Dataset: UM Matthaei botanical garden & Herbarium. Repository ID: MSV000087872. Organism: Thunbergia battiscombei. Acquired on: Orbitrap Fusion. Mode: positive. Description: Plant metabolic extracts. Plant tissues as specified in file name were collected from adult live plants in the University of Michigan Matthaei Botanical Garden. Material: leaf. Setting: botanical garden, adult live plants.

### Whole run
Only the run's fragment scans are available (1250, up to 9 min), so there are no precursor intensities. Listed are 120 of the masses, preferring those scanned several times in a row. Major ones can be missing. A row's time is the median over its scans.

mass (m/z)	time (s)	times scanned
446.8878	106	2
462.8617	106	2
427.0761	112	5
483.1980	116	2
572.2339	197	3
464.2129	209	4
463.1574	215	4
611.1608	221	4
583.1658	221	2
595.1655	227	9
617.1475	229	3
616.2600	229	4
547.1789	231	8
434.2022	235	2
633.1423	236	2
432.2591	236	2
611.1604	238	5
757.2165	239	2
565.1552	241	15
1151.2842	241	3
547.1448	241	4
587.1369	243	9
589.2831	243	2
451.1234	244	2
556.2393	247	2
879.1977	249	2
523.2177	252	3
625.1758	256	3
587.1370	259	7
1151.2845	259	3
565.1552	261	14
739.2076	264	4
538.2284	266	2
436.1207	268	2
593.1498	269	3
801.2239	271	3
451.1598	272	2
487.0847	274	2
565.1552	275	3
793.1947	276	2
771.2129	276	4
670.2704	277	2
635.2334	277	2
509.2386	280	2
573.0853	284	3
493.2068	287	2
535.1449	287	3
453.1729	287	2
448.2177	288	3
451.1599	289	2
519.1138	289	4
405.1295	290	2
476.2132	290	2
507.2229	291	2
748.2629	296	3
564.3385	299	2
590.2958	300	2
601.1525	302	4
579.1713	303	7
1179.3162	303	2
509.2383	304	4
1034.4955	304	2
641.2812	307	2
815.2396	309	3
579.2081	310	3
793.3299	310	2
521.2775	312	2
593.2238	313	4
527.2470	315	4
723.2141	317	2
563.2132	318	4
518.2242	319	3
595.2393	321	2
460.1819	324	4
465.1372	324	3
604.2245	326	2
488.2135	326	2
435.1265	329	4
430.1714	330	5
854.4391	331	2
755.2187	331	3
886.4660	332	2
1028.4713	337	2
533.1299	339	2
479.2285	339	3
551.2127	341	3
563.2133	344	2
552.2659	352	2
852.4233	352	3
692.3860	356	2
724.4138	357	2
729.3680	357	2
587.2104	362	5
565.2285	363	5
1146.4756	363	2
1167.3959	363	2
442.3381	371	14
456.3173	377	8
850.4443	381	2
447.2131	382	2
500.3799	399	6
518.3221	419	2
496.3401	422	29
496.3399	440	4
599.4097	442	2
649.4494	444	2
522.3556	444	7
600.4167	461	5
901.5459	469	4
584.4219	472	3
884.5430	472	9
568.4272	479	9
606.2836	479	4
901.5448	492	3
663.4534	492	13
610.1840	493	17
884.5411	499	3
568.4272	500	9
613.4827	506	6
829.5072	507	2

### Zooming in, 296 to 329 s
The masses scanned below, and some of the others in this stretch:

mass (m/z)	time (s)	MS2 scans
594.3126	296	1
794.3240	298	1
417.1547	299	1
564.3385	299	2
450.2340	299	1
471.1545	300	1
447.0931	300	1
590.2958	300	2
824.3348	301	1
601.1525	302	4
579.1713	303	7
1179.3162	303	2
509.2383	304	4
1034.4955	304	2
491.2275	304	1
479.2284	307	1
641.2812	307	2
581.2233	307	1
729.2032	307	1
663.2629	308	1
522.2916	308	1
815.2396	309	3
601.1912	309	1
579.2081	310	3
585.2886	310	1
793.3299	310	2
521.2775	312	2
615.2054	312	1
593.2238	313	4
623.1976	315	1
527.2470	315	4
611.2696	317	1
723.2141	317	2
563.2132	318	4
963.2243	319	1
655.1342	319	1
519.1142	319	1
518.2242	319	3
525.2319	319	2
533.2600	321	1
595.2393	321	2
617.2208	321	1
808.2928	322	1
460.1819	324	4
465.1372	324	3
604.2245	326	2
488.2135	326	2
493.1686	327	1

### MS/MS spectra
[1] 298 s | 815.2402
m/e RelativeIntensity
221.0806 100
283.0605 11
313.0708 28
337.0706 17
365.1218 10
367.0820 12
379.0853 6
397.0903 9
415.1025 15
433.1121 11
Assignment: Likely formula C39H42O19 ([M+H]+, ion C39H43O19+). (p = 0.99).
Assigned peaks: m/z 221.0806 C12H13O4+; m/z 283.0605 C16H11O5+; m/z 313.0708 C17H13O6+; m/z 337.0706 C19H13O6+; m/z 367.0820 C20H15O7+; m/z 415.1025 C21H19O9+; m/z 433.1121 C21H21O10+
Chance of each structure for C39H42O19 [M+H]+: COc1cc(C=CC(=O)OCC2OC(OC3C(c4c(O)cc5oc(-c6ccc(O)cc6)cc(=O)c5c4O)OC(CO)C(O)C3O)C(O)C(O)C2O)cc(OC)c1OC (in silico): 0.08; COc1cc(C=CC(=O)OCC2OC(Oc3cc4oc(-c5ccc(O)cc5)cc(=O)c4c(O)c3C3OC(CO)C(O)C(O)C3O)C(O)C(O)C2O)cc(OC)c1OC (in silico): 0.06; something else: 0.86

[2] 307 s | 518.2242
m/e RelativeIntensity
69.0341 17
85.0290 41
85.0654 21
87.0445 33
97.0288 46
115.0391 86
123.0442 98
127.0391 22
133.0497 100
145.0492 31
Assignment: Likely formula C23H32O12 ([M+NH4]+, ion C23H36NO12+). (p = 0.96).
Assigned peaks: m/z 69.0341 C4H5O+; m/z 85.0290 C4H5O2+; m/z 85.0654 C5H9O+; m/z 87.0445 C4H7O2+; m/z 97.0288 C5H5O2+; m/z 115.0391 C5H7O3+; m/z 123.0442 C7H7O2+; m/z 127.0391 C6H7O3+; m/z 133.0497 C5H9O4+; m/z 145.0492 C6H9O4+

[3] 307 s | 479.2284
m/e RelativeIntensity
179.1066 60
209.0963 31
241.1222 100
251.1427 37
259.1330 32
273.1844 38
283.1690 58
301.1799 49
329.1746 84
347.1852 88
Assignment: Ion formula C25H35O9+; adduct and structure open. (p = 0.92).
Assigned peaks: m/z 179.1066 C11H15O2+; m/z 209.0963 C15H13O+; m/z 241.1222 C16H17O2+; m/z 251.1427 C18H19O+; m/z 259.1330 C16H19O3+; m/z 273.1844 C18H25O2+; m/z 283.1690 C19H23O2+; m/z 301.1799 C19H25O3+; m/z 329.1746 C20H25O4+; m/z 347.1852 C20H27O5+

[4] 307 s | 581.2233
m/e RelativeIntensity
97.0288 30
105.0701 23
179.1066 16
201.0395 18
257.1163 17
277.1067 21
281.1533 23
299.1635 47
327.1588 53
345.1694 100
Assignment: Ion formula C28H37O13+; adduct and structure open. (p = 0.98).
Assigned peaks: m/z 97.0288 C5H5O2+; m/z 105.0701 C8H9+; m/z 179.1066 C11H15O2+; m/z 201.0395 C8H9O6+; m/z 257.1163 C16H17O3+; m/z 277.1067 C15H17O5+; m/z 281.1533 C19H21O2+; m/z 299.1635 C19H23O3+; m/z 327.1588 C20H23O4+; m/z 345.1694 C20H25O5+

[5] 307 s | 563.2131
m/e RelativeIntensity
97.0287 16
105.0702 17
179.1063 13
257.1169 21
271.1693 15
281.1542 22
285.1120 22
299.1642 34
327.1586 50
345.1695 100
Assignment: Likely formula C28H34O12 ([M+H]+, ion C28H35O12+). (p = 0.70).
Assigned peaks: m/z 97.0287 C5H5O2+; m/z 105.0702 C8H9+; m/z 179.1063 C11H15O2+; m/z 257.1169 C16H17O3+; m/z 271.1693 C18H23O2+; m/z 281.1542 C19H21O2+; m/z 285.1120 C17H17O4+; m/z 299.1642 C19H23O3+; m/z 327.1586 C20H23O4+; m/z 345.1695 C20H25O5+

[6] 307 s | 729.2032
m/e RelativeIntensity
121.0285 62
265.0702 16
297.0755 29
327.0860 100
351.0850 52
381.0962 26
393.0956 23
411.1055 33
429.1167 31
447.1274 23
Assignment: [M+H]+ of C35H36O17; a weak lead is COc1cc2oc(-c3ccc(O)cc3)cc(=O)c2c(O)c1C1OC(CO)C(O)C(O)C1OC1OC(COC(=O)c2ccc(O)cc2)C(O)C(O)C1O or something close to it. (p = 0.69).
Assigned peaks: m/z 121.0285 C7H5O2+; m/z 265.0702 C13H13O6+; m/z 297.0755 C17H13O5+; m/z 327.0860 C18H15O6+; m/z 381.0962 C21H17O7+; m/z 393.0956 C22H17O7+; m/z 429.1167 C22H21O9+; m/z 447.1274 C22H23O10+

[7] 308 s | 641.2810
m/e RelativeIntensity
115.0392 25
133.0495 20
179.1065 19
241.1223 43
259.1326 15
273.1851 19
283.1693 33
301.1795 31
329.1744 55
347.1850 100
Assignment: Best ion formula, uncertain: C31H45O14+. (p = 0.70).
Assigned peaks: m/z 115.0392 C5H7O3+; m/z 133.0495 C5H9O4+; m/z 179.1065 C11H15O2+; m/z 241.1223 C16H17O2+; m/z 259.1326 C16H19O3+; m/z 273.1851 C18H25O2+; m/z 283.1693 C19H23O2+; m/z 301.1795 C19H25O3+; m/z 329.1744 C20H25O4+; m/z 347.1850 C20H27O5+

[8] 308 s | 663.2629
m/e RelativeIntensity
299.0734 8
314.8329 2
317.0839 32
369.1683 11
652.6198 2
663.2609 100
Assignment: Ion formula C31H44NaO14+; adduct and structure open. (p = 0.92).
Assigned peaks: m/z 299.0734 C11H16NaO8+; m/z 317.0839 C11H18NaO9+; m/z 369.1683 C20H26NaO5+; m/z 663.2609 precursor

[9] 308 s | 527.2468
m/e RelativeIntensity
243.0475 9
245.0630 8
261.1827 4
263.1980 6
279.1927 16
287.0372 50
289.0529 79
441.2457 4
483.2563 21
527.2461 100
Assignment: Likely formula C24H40O11 ([M+Na]+, ion C24H40NaO11+). (p = 0.89).
Assigned peaks: m/z 243.0475 C8H12NaO7+; m/z 245.0630 C8H14NaO7+; m/z 261.1827 C15H26NaO2+; m/z 263.1980 C15H28NaO2+; m/z 279.1927 C15H28NaO3+; m/z 287.0372 C9H12NaO9+; m/z 289.0529 C9H14NaO9+; m/z 441.2457 C21H38NaO8+; m/z 483.2563 C23H40NaO9+; m/z 527.2461 precursor

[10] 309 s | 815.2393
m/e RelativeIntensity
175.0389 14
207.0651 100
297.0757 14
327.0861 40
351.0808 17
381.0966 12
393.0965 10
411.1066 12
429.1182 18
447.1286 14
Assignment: Likely formula C39H42O19 ([M+H]+, ion C39H43O19+). (p = 1.00).
Assigned peaks: m/z 175.0389 C10H7O3+; m/z 207.0651 C11H11O4+; m/z 297.0757 C17H13O5+; m/z 327.0861 C18H15O6+; m/z 381.0966 C21H17O7+; m/z 393.0965 C22H17O7+; m/z 411.1066 C22H19O8+; m/z 429.1182 C22H21O9+; m/z 447.1286 C22H23O10+
Chance of each structure for C39H42O19 [M+H]+: Spinosin 6'''-(E)-sinapoyl ester, COc1cc(C=CC(=O)OCC2OC(OC3C(c4c(OC)cc5oc(-c6ccc(O)cc6)cc(=O)c5c4O)OC(CO)C(O)C3O)C(O)C(O)C2O)cc(OC)c1O: 0.24; something else: 0.76

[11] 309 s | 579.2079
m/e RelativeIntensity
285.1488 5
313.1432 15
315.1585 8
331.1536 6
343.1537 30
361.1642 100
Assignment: Likely formula C28H34O13 ([M+H]+, ion C28H35O13+). (p = 0.71).
Assigned peaks: m/z 285.1488 C18H21O3+; m/z 313.1432 C19H21O4+; m/z 315.1585 C19H23O4+; m/z 331.1536 C19H23O5+; m/z 343.1537 C20H23O5+; m/z 361.1642 C20H25O6+

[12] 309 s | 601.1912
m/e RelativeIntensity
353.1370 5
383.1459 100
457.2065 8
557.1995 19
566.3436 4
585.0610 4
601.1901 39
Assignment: Elutes with scan 11, and the two masses fit one molecule, C28H34O13, as [M+H]+ there and [M+Na]+ here. The ion is then C28H34NaO13+.
Assigned peaks: m/z 353.1370 C19H22NaO5+; m/z 383.1459 C20H24NaO6+; m/z 557.1995 C27H34NaO11+; m/z 601.1901 precursor

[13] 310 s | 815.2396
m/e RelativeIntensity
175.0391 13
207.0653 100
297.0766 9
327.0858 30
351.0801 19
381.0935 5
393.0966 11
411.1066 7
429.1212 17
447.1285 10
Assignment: Likely formula C39H42O19 ([M+H]+, ion C39H43O19+). (p = 0.99).
Assigned peaks: m/z 175.0391 C10H7O3+; m/z 207.0653 C11H11O4+; m/z 297.0766 C17H13O5+; m/z 327.0858 C18H15O6+; m/z 393.0966 C22H17O7+; m/z 411.1066 C22H19O8+; m/z 447.1285 C22H23O10+
Chance of each structure for C39H42O19 [M+H]+: Spinosin 6'''-(E)-sinapoyl ester, COc1cc(C=CC(=O)OCC2OC(OC3C(c4c(OC)cc5oc(-c6ccc(O)cc6)cc(=O)c5c4O)OC(CO)C(O)C3O)C(O)C(O)C2O)cc(OC)c1O: 0.24; something else: 0.76

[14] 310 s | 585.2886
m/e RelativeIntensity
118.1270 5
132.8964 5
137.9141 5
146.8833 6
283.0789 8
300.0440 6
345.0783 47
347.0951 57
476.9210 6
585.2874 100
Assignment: Likely formula C27H46O12 ([M+Na]+, ion C27H46NaO12+). (p = 0.83).
Assigned peaks: m/z 283.0789 C11H16NaO7+; m/z 345.0783 C12H18NaO10+; m/z 347.0951 C12H20NaO10+; m/z 585.2874 precursor

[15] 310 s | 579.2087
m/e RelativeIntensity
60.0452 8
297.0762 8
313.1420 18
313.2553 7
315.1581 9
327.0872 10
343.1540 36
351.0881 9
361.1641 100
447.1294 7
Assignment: Ion formula C28H35O13+; adduct and structure open. (p = 0.91).
Assigned peaks: m/z 297.0762 C17H13O5+; m/z 315.1581 C19H23O4+; m/z 327.0872 C18H15O6+; m/z 343.1540 C20H23O5+; m/z 361.1641 C20H25O6+; m/z 447.1294 C22H23O10+

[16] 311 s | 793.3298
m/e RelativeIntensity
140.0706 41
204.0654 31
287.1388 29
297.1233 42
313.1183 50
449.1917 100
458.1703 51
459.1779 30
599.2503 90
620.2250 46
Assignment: Low-mass fragments fit 140.0706 C7H10NO2+.

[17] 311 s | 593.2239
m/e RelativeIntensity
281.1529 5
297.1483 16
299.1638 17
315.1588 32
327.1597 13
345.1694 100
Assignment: Likely formula C29H36O13 ([M+H]+, ion C29H37O13+). (p = 0.92).
Assigned peaks: m/z 281.1529 C19H21O2+; m/z 297.1483 C19H21O3+; m/z 299.1638 C19H23O3+; m/z 315.1588 C19H23O4+; m/z 327.1597 C20H23O4+; m/z 345.1694 C20H25O5+

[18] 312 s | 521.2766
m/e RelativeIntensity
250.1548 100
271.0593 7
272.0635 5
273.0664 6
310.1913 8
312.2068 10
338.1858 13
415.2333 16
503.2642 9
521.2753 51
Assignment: Tentative formulas, best first: C29H37N4O5+, score 0.11.

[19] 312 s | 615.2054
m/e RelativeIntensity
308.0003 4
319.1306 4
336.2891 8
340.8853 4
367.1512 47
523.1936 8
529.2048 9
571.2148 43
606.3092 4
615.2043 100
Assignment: Elutes with scan 17, and together they fit one molecule, C29H36O13, as [M+H]+ there and [M+Na]+ here. So this ion is probably C29H36NaO13+.
Assigned peaks: m/z 319.1306 C19H20NaO3+; m/z 367.1512 C20H24NaO5+; m/z 523.1936 C27H32NaO9+; m/z 529.2048 C26H34NaO10+; m/z 571.2148 C28H36NaO11+; m/z 615.2043 precursor

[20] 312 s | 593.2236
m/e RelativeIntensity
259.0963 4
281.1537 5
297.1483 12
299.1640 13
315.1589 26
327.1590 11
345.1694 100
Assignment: Likely formula C29H36O13 ([M+H]+, ion C29H37O13+). (p = 0.92).
Assigned peaks: m/z 259.0963 C15H15O4+; m/z 281.1537 C19H21O2+; m/z 297.1483 C19H21O3+; m/z 299.1640 C19H23O3+; m/z 315.1589 C19H23O4+; m/z 327.1590 C20H23O4+; m/z 345.1694 C20H25O5+

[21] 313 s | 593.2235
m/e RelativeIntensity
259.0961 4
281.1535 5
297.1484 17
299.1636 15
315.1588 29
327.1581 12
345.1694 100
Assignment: Likely formula C29H36O13 ([M+H]+, ion C29H37O13+). (p = 0.92).
Assigned peaks: m/z 259.0961 C15H15O4+; m/z 281.1535 C19H21O2+; m/z 297.1484 C19H21O3+; m/z 299.1636 C19H23O3+; m/z 315.1588 C19H23O4+; m/z 327.1581 C20H23O4+; m/z 345.1694 C20H25O5+

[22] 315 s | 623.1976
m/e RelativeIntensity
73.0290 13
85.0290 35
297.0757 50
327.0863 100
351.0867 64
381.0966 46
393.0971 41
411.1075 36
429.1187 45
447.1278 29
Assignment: [M+H]+ of C29H34O15; a weak lead is COc1ccc(-c2cc(=O)c3c(O)c(C4OC(CO)C(O)C(O)C4OC4OC(CO)C(O)C(O)C4O)c(OC)cc3o2)cc1 or something close to it. (p = 0.53). Class: Flavonoids.
Assigned peaks: m/z 73.0290 C3H5O2+; m/z 85.0290 C4H5O2+; m/z 297.0757 C17H13O5+; m/z 327.0863 C18H15O6+; m/z 351.0867 C20H15O6+; m/z 381.0966 C21H17O7+; m/z 411.1075 C22H19O8+; m/z 429.1187 C22H21O9+; m/z 447.1278 C22H23O10+

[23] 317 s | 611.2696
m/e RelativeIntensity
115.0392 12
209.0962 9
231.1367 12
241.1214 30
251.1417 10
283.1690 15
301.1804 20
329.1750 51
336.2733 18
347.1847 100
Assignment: Ion formula C30H43O13+; adduct and structure open. (p = 0.96).
Assigned peaks: m/z 115.0392 C5H7O3+; m/z 209.0962 C15H13O+; m/z 241.1214 C16H17O2+; m/z 283.1690 C19H23O2+; m/z 301.1804 C19H25O3+; m/z 329.1750 C20H25O4+; m/z 347.1847 C20H27O5+

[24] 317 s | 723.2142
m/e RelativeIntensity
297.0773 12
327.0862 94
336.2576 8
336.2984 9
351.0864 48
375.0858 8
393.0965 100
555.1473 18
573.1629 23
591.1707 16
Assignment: Likely formula C33H38O18 ([M+H]+, ion C33H39O18+). (p = 0.98).
Assigned peaks: m/z 327.0862 C18H15O6+; m/z 351.0864 C20H15O6+; m/z 375.0858 C22H15O6+; m/z 393.0965 C22H17O7+; m/z 591.1707 C28H31O14+

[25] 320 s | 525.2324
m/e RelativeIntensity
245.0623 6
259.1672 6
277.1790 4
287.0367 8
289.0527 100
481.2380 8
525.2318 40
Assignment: Likely formula C24H38O11 ([M+Na]+, ion C24H38NaO11+). (p = 0.94).
Assigned peaks: m/z 245.0623 C8H14NaO7+; m/z 259.1672 C15H24NaO2+; m/z 277.1790 C17H25O3+; m/z 287.0367 C9H12NaO9+; m/z 289.0527 C9H14NaO9+; m/z 525.2318 precursor

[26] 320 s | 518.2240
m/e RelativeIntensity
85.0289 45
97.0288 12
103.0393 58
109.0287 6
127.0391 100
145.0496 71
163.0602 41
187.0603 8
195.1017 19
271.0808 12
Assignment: Likely formula C23H32O12 ([M+NH4]+, ion C23H36NO12+). (p = 1.00).
Assigned peaks: m/z 85.0289 C4H5O2+; m/z 97.0288 C5H5O2+; m/z 103.0393 C4H7O3+; m/z 109.0287 C6H5O2+; m/z 127.0391 C6H7O3+; m/z 145.0496 C6H9O4+; m/z 163.0602 C6H11O5+; m/z 187.0603 C8H11O5+; m/z 195.1017 C11H15O3+; m/z 271.0808 C12H15O7+
Chance of each structure for C23H32O12 [M+NH4]+: C=CCc1cc(OC)c(OC2OC(COC(=O)CC(C)(O)CC(=O)O)C(O)C(O)C2O)c(OC)c1 (in silico): 0.22; something else: 0.78

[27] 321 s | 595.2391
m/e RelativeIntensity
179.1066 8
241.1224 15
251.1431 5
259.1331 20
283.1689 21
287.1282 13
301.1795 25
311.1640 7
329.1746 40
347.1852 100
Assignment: Likely formula C29H38O13 ([M+H]+, ion C29H39O13+). (p = 0.84). Class: Prenol lipids.
Assigned peaks: m/z 179.1066 C11H15O2+; m/z 241.1224 C16H17O2+; m/z 251.1431 C18H19O+; m/z 259.1331 C16H19O3+; m/z 283.1689 C19H23O2+; m/z 287.1282 C17H19O4+; m/z 301.1795 C19H25O3+; m/z 311.1640 C20H23O3+; m/z 329.1746 C20H25O4+; m/z 347.1852 C20H27O5+

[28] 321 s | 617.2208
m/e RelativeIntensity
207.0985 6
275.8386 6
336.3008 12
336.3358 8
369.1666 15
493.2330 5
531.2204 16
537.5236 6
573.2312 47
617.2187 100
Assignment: Elutes with scan 27, and together they fit one molecule, C29H38O13, as [M+H]+ there and [M+Na]+ here. That would make the ion C29H38NaO13+.
Assigned peaks: m/z 207.0985 C10H16NaO3+; m/z 369.1666 C20H26NaO5+; m/z 531.2204 C26H36NaO10+; m/z 573.2312 C28H38NaO11+; m/z 617.2187 precursor

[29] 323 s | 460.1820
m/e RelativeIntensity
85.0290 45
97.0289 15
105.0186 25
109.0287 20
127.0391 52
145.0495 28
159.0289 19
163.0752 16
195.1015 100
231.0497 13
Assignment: Likely formula C20H26O11 ([M+NH4]+, ion C20H30NO11+). (p = 1.00).
Assigned peaks: m/z 85.0290 C4H5O2+; m/z 97.0289 C5H5O2+; m/z 105.0186 C3H5O4+; m/z 109.0287 C6H5O2+; m/z 127.0391 C6H7O3+; m/z 145.0495 C6H9O4+; m/z 159.0289 C6H7O5+; m/z 163.0752 C10H11O2+; m/z 195.1015 C11H15O3+; m/z 231.0497 C9H11O7+
Chance of each structure for C20H26O11 [M+NH4]+: C=CCc1cc(OC)c(OC2OC(COC(=O)CC(=O)O)C(O)C(O)C2O)c(OC)c1 (in silico): 0.11; something else: 0.89

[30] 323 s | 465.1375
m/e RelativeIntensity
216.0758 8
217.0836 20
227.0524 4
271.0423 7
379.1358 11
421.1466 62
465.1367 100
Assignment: Comes out with scan 29, and together they fit one molecule, C20H26O11, as [M+NH4]+ there and [M+Na]+ here. So this ion is probably C20H26NaO11+.
Assigned peaks: m/z 216.0758 C11H13NaO3+•; m/z 217.0836 C11H14NaO3+; m/z 227.0524 C8H12NaO6+; m/z 271.0423 C9H12NaO8+; m/z 379.1358 C17H24NaO8+; m/z 421.1466 C19H26NaO9+; m/z 465.1367 precursor
Chance of each structure for C20H26O11 [M+Na]+: CC=Cc1cc(OC)c(OC2OC(COC(=O)CC(=O)O)C(O)C(O)C2O)c(OC)c1 (in silico): 0.18; something else: 0.82

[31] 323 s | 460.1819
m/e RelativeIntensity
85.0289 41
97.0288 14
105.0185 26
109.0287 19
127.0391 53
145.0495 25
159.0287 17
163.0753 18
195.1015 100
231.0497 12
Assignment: Likely formula C20H26O11 ([M+NH4]+, ion C20H30NO11+). (p = 1.00).
Assigned peaks: m/z 85.0289 C4H5O2+; m/z 97.0288 C5H5O2+; m/z 105.0185 C3H5O4+; m/z 109.0287 C6H5O2+; m/z 127.0391 C6H7O3+; m/z 145.0495 C6H9O4+; m/z 159.0287 C6H7O5+; m/z 163.0753 C10H11O2+; m/z 195.1015 C11H15O3+; m/z 231.0497 C9H11O7+
Chance of each structure for C20H26O11 [M+NH4]+: C=CCc1cc(OC)c(OC2OC(COC(=O)CC(=O)O)C(O)C(O)C2O)c(OC)c1 (in silico): 0.11; something else: 0.89

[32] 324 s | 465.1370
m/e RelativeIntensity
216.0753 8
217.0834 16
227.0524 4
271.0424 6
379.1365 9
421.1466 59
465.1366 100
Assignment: Elutes with scan 29, and the two masses fit one molecule, C20H26O11, as [M+NH4]+ there and [M+Na]+ here. So this ion is probably C20H26NaO11+.
Assigned peaks: m/z 216.0753 C11H13NaO3+•; m/z 217.0834 C11H14NaO3+; m/z 227.0524 C8H12NaO6+; m/z 271.0424 C9H12NaO8+; m/z 379.1365 C17H24NaO8+; m/z 421.1466 C19H26NaO9+; m/z 465.1366 precursor
Chance of each structure for C20H26O11 [M+Na]+: CC=Cc1cc(OC)c(OC2OC(COC(=O)CC(=O)O)C(O)C(O)C2O)c(OC)c1 (in silico): 0.18; something else: 0.82

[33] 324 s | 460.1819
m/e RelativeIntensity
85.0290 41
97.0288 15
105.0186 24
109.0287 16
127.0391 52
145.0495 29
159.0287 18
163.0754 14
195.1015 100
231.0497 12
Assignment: Likely formula C20H26O11 ([M+NH4]+, ion C20H30NO11+). (p = 0.99).
Assigned peaks: m/z 85.0290 C4H5O2+; m/z 97.0288 C5H5O2+; m/z 105.0186 C3H5O4+; m/z 109.0287 C6H5O2+; m/z 127.0391 C6H7O3+; m/z 145.0495 C6H9O4+; m/z 159.0287 C6H7O5+; m/z 163.0754 C10H11O2+; m/z 195.1015 C11H15O3+; m/z 231.0497 C9H11O7+
Chance of each structure for C20H26O11 [M+NH4]+: C=CCc1cc(OC)c(OC2OC(COC(=O)CC(=O)O)C(O)C(O)C2O)c(OC)c1 (in silico): 0.11; something else: 0.89

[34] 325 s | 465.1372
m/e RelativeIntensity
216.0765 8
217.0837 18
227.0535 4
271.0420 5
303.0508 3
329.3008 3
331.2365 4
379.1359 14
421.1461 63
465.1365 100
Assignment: Elutes with scan 29, and the two masses fit one molecule, C20H26O11, as [M+NH4]+ there and [M+Na]+ here. That would make the ion C20H26NaO11+.
Assigned peaks: m/z 216.0765 C11H13NaO3+•; m/z 217.0837 C11H14NaO3+; m/z 227.0535 C8H12NaO6+; m/z 271.0420 C9H12NaO8+; m/z 379.1359 C17H24NaO8+; m/z 421.1461 C19H26NaO9+; m/z 465.1365 precursor
Chance of each structure for C20H26O11 [M+Na]+: CC=Cc1cc(OC)c(OC2OC(COC(=O)CC(=O)O)C(O)C(O)C2O)c(OC)c1 (in silico): 0.18; something else: 0.82

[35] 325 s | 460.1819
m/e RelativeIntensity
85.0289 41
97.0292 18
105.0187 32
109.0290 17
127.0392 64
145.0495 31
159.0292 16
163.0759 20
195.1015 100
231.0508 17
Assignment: Likely formula C20H26O11 ([M+NH4]+, ion C20H30NO11+). (p = 0.96).
Assigned peaks: m/z 85.0289 C4H5O2+; m/z 97.0292 C5H5O2+; m/z 105.0187 C3H5O4+; m/z 109.0290 C6H5O2+; m/z 127.0392 C6H7O3+; m/z 145.0495 C6H9O4+; m/z 159.0292 C6H7O5+; m/z 163.0759 C10H11O2+; m/z 195.1015 C11H15O3+; m/z 231.0508 C9H11O7+
Chance of each structure for C20H26O11 [M+NH4]+: C=CCc1cc(OC)c(OC2OC(COC(=O)CC(=O)O)C(O)C(O)C2O)c(OC)c1 (in silico): 0.11; something else: 0.89

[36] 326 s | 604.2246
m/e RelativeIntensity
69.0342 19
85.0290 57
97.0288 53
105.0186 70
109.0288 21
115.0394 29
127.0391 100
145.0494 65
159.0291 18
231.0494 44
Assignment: Likely formula C26H34O15 ([M+NH4]+, ion C26H38NO15+). (p = 0.94).
Assigned peaks: m/z 69.0342 C4H5O+; m/z 85.0290 C4H5O2+; m/z 97.0288 C5H5O2+; m/z 105.0186 C3H5O4+; m/z 109.0288 C6H5O2+; m/z 115.0394 C5H7O3+; m/z 127.0391 C6H7O3+; m/z 145.0494 C6H9O4+; m/z 159.0291 C6H7O5+; m/z 231.0494 C9H11O7+

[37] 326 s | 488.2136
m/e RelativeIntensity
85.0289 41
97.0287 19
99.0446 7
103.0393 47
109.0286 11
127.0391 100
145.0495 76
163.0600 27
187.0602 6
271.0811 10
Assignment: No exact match. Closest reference: 2-(hydroxymethyl)-6-[[3,4,5-trihydroxy-6-(4-prop-2-enylphenoxy)oxan-2-yl]methoxy]oxane-3,4,5-triol, C=CCc1ccc(OC2OC(COC3OC(CO)C(O)C(O)C3O)C(O)C(O)C2O)cc1 ([M+NH4]+ 476.2126), shifted by +12.0000 (+C). 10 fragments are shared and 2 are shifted. So [M+NH4]+ of C22H30O11. The scaffold is a hypothesis.
Assigned peaks: m/z 85.0289 C4H5O2+; m/z 97.0287 C5H5O2+; m/z 99.0446 C5H7O2+; m/z 103.0393 C4H7O3+; m/z 109.0286 C6H5O2+; m/z 127.0391 C6H7O3+; m/z 145.0495 C6H9O4+; m/z 163.0600 C6H11O5+; m/z 271.0811 C12H15O7+

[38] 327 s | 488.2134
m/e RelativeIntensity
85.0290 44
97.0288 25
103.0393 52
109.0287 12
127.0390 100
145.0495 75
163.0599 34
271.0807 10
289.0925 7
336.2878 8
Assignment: Likely formula C22H30O11 ([M+NH4]+, ion C22H34NO11+). (p = 0.99). Class: Saccharolipids.
Assigned peaks: m/z 85.0290 C4H5O2+; m/z 97.0288 C5H5O2+; m/z 103.0393 C4H7O3+; m/z 109.0287 C6H5O2+; m/z 127.0390 C6H7O3+; m/z 145.0495 C6H9O4+; m/z 163.0599 C6H11O5+; m/z 271.0807 C12H15O7+; m/z 289.0925 C12H17O8+
Chance of each structure for C22H30O11 [M+NH4]+: C=CCc1ccc(OC2OC(COC(=O)CC(C)(O)CC(=O)O)C(O)C(O)C2O)c(OC)c1 (in silico): 0.15; something else: 0.85

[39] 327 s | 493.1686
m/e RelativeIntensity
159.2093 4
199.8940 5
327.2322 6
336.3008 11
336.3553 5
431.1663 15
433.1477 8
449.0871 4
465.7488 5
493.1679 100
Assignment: Comes out with scan 37, and the two masses fit one molecule, C22H30O11, as [M+NH4]+ there and [M+Na]+ here. The ion is then C22H30NaO11+.

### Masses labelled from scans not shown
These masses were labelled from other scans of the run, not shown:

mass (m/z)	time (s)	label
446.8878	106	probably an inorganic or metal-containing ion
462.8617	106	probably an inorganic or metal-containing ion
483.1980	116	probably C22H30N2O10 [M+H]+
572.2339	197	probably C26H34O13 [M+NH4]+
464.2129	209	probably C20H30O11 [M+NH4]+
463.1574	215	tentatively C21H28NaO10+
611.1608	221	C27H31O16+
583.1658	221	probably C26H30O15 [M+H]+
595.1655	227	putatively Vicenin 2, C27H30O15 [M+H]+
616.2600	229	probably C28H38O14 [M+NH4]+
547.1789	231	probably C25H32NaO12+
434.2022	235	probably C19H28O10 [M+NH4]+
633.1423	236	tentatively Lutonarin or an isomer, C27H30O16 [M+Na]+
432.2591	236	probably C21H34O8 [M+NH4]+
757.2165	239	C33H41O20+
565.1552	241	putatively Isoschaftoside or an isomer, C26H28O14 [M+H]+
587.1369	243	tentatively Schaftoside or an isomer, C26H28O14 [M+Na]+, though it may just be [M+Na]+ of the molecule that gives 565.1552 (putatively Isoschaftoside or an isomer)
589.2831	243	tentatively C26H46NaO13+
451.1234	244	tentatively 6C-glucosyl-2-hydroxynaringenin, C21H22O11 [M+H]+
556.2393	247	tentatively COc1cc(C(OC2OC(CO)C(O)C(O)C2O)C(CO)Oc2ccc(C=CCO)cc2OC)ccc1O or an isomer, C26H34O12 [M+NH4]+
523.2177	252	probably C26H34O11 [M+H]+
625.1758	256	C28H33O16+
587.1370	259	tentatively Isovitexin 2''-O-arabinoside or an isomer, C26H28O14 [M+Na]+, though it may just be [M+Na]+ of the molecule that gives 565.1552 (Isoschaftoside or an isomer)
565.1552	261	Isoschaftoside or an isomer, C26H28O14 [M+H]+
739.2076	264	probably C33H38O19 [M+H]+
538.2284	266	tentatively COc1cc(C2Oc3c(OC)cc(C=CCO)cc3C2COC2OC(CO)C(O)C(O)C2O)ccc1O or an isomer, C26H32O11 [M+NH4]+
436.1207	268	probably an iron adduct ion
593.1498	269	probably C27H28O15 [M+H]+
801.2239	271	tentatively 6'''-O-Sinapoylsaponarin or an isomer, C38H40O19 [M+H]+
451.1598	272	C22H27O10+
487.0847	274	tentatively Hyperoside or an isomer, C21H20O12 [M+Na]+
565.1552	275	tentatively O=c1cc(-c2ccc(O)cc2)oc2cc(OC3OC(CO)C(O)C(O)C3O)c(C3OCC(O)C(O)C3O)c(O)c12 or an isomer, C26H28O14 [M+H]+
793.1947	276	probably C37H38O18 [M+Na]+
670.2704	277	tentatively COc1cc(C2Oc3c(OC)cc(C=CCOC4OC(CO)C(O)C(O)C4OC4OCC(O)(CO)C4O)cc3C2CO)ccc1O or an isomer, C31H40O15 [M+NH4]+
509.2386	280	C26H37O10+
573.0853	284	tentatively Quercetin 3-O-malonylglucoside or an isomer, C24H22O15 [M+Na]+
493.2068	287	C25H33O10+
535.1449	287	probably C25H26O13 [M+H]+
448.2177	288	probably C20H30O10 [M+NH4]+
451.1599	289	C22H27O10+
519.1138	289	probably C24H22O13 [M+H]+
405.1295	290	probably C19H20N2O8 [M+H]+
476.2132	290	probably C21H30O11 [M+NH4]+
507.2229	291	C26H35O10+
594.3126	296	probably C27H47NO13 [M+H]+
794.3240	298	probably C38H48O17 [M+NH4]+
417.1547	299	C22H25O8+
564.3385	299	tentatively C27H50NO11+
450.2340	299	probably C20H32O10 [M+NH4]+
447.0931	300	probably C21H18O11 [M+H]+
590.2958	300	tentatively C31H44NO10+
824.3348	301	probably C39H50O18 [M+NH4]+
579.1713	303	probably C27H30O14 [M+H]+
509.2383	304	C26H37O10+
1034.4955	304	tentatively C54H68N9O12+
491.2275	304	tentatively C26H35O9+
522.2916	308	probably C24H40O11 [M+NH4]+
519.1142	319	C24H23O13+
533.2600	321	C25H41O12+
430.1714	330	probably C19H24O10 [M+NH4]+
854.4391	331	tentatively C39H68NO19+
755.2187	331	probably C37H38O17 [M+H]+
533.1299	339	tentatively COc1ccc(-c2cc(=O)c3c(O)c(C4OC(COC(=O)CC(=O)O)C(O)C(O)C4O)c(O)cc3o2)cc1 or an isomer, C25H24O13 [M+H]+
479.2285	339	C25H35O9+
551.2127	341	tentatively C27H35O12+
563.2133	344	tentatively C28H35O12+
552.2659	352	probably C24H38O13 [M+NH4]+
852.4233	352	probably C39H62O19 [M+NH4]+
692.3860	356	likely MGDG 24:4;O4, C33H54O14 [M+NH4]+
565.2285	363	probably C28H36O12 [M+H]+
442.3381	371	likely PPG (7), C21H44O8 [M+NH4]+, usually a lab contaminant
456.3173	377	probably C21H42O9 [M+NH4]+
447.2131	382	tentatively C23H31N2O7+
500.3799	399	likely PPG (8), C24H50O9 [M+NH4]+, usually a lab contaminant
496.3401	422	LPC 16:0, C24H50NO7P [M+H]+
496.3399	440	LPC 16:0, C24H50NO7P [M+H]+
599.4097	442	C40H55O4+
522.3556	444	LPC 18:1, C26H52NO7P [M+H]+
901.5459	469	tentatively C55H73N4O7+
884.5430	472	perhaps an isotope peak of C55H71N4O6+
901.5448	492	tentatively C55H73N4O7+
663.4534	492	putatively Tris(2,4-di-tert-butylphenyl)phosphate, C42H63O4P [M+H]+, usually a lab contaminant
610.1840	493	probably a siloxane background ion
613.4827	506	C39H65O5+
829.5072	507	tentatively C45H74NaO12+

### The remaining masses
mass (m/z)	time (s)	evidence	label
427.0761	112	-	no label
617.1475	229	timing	probably [M+Na]+ of the molecule that gives 595.1655 (putatively Vicenin 2)
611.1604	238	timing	probably [M+H]+ of the molecule that gives 633.1423 (tentatively Lutonarin or an isomer)
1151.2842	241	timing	probably [2M+Na]+ of the molecule that gives 565.1552 (putatively Isoschaftoside or an isomer)
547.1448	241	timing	probably [M+H-H2O]+ of the molecule that gives 565.1552 (putatively Isoschaftoside or an isomer)
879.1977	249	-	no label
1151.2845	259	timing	probably [2M+Na]+ of the molecule that gives 565.1552 (Isoschaftoside or an isomer)
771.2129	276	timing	probably [M+H]+ of the molecule that gives 793.1947 (C37H38O18)
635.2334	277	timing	probably [M+H-H2O]+ of the molecule that gives 670.2704 (C31H40O15)
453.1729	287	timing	probably [M+Na]+ of the molecule that gives 448.2177 (C20H30O10)
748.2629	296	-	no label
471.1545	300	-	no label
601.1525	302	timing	probably [M+Na]+ of the molecule that gives 579.1713 (C27H30O14)
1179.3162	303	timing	probably [2M+Na]+ of the molecule that gives 579.1713 (C27H30O14)
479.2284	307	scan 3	C25H35O9+
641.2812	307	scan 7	tentatively C31H45O14+
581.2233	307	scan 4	C28H37O13+
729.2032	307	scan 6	tentatively COc1cc2oc(-c3ccc(O)cc3)cc(=O)c2c(O)c1C1OC(CO)C(O)C(O)C1OC1OC(COC(=O)c2ccc(O)cc2)C(O)C(O)C1O or an isomer, C35H36O17 [M+H]+
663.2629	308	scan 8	C31H44NaO14+
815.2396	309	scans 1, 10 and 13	probably C39H42O19 [M+H]+
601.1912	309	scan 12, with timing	probably [M+Na]+ of the molecule that gives 579.2081 (C28H34O13)
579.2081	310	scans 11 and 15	probably C28H34O13 [M+H]+
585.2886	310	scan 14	probably C27H46O12 [M+Na]+
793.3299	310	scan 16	no label
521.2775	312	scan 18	no label
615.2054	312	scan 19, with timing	probably [M+Na]+ of the molecule that gives 593.2238 (C29H36O13)
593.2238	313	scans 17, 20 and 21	probably C29H36O13 [M+H]+
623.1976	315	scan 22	tentatively COc1ccc(-c2cc(=O)c3c(O)c(C4OC(CO)C(O)C(O)C4OC4OC(CO)C(O)C(O)C4O)c(OC)cc3o2)cc1 or an isomer, C29H34O15 [M+H]+
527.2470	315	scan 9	probably C24H40O11 [M+Na]+
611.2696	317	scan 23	C30H43O13+
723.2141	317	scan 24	probably C33H38O18 [M+H]+
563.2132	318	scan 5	probably C28H34O12 [M+H]+
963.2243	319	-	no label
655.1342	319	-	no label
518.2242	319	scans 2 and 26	probably C23H32O12 [M+NH4]+
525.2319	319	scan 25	probably C24H38O11 [M+Na]+
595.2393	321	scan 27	probably C29H38O13 [M+H]+
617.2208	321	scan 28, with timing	probably [M+Na]+ of the molecule that gives 595.2393 (C29H38O13)
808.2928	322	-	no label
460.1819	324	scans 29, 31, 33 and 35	probably C20H26O11 [M+NH4]+
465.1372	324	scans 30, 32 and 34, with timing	probably [M+Na]+ of the molecule that gives 460.1819 (C20H26O11)
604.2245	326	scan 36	probably C26H34O15 [M+NH4]+
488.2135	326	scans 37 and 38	probably C22H30O11 [M+NH4]+
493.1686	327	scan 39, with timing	probably [M+Na]+ of the molecule that gives 488.2135 (C22H30O11)
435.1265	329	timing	probably [M+Na]+ of the molecule that gives 430.1714 (C19H24O10)
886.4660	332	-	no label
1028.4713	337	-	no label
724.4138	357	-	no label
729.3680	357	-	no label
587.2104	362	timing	probably [M+Na]+ of the molecule that gives 565.2285 (C28H36O12)
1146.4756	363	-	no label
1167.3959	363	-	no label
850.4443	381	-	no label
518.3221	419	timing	probably [M+Na]+ of the molecule that gives 496.3401 (LPC 16:0)
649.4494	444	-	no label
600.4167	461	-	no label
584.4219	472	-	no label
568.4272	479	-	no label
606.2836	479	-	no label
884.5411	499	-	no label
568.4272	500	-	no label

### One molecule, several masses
- At 227 s, 2 masses probably come from one molecule, putatively Vicenin 2 (C27H30O15): 595.1655 [M+H]+ and 617.1475 [M+Na]+.
- At 236 s, 2 masses probably come from one molecule, tentatively Lutonarin or an isomer (C27H30O16): 633.1423 [M+Na]+ and 611.1604 [M+H]+.
- At 241 s, 3 masses probably come from one molecule, putatively Isoschaftoside or an isomer (C26H28O14): 565.1552 [M+H]+, 547.1448 [M+H-H2O]+ and 1151.2842 [2M+Na]+.
- At 261 s, 2 masses probably come from one molecule, Isoschaftoside or an isomer (C26H28O14): 565.1552 [M+H]+ and 1151.2845 [2M+Na]+.
- At 276 s, 2 masses probably come from one molecule, C37H38O18: 793.1947 [M+Na]+ and 771.2129 [M+H]+.
- At 277 s, 2 masses probably come from one molecule, tentatively COc1cc(C2Oc3c(OC)cc(C=CCOC4OC(CO)C(O)C(O)C4OC4OCC(O)(CO)C4O)cc3C2CO)ccc1O or an isomer (C31H40O15): 670.2704 [M+NH4]+ and 635.2334 [M+H-H2O]+.
- At 288 s, 2 masses probably come from one molecule, C20H30O10: 448.2177 [M+NH4]+ and 453.1729 [M+Na]+.
- At 303 s, 3 masses probably come from one molecule, C27H30O14: 579.1713 [M+H]+, 601.1525 [M+Na]+ and 1179.3162 [2M+Na]+.
- At 310 s, 2 masses probably come from one molecule, C28H34O13: 579.2081 [M+H]+ and 601.1912 [M+Na]+.
- At 313 s, 2 masses probably come from one molecule, C29H36O13: 593.2238 [M+H]+ and 615.2054 [M+Na]+.
- At 321 s, 2 masses probably come from one molecule, C29H38O13: 595.2393 [M+H]+ and 617.2208 [M+Na]+.
- At 324 s, 2 masses probably come from one molecule, C20H26O11: 460.1819 [M+NH4]+ and 465.1372 [M+Na]+.
- At 326 s, 2 masses probably come from one molecule, C22H30O11: 488.2135 [M+NH4]+ and 493.1686 [M+Na]+.
- At 330 s, 2 masses probably come from one molecule, C19H24O10: 430.1714 [M+NH4]+ and 435.1265 [M+Na]+.
- At 363 s, 2 masses probably come from one molecule, C28H36O12: 565.2285 [M+H]+ and 587.2104 [M+Na]+.
- At 422 s, 2 masses probably come from one molecule, LPC 16:0 (C24H50NO7P): 496.3401 [M+H]+ and 518.3221 [M+Na]+.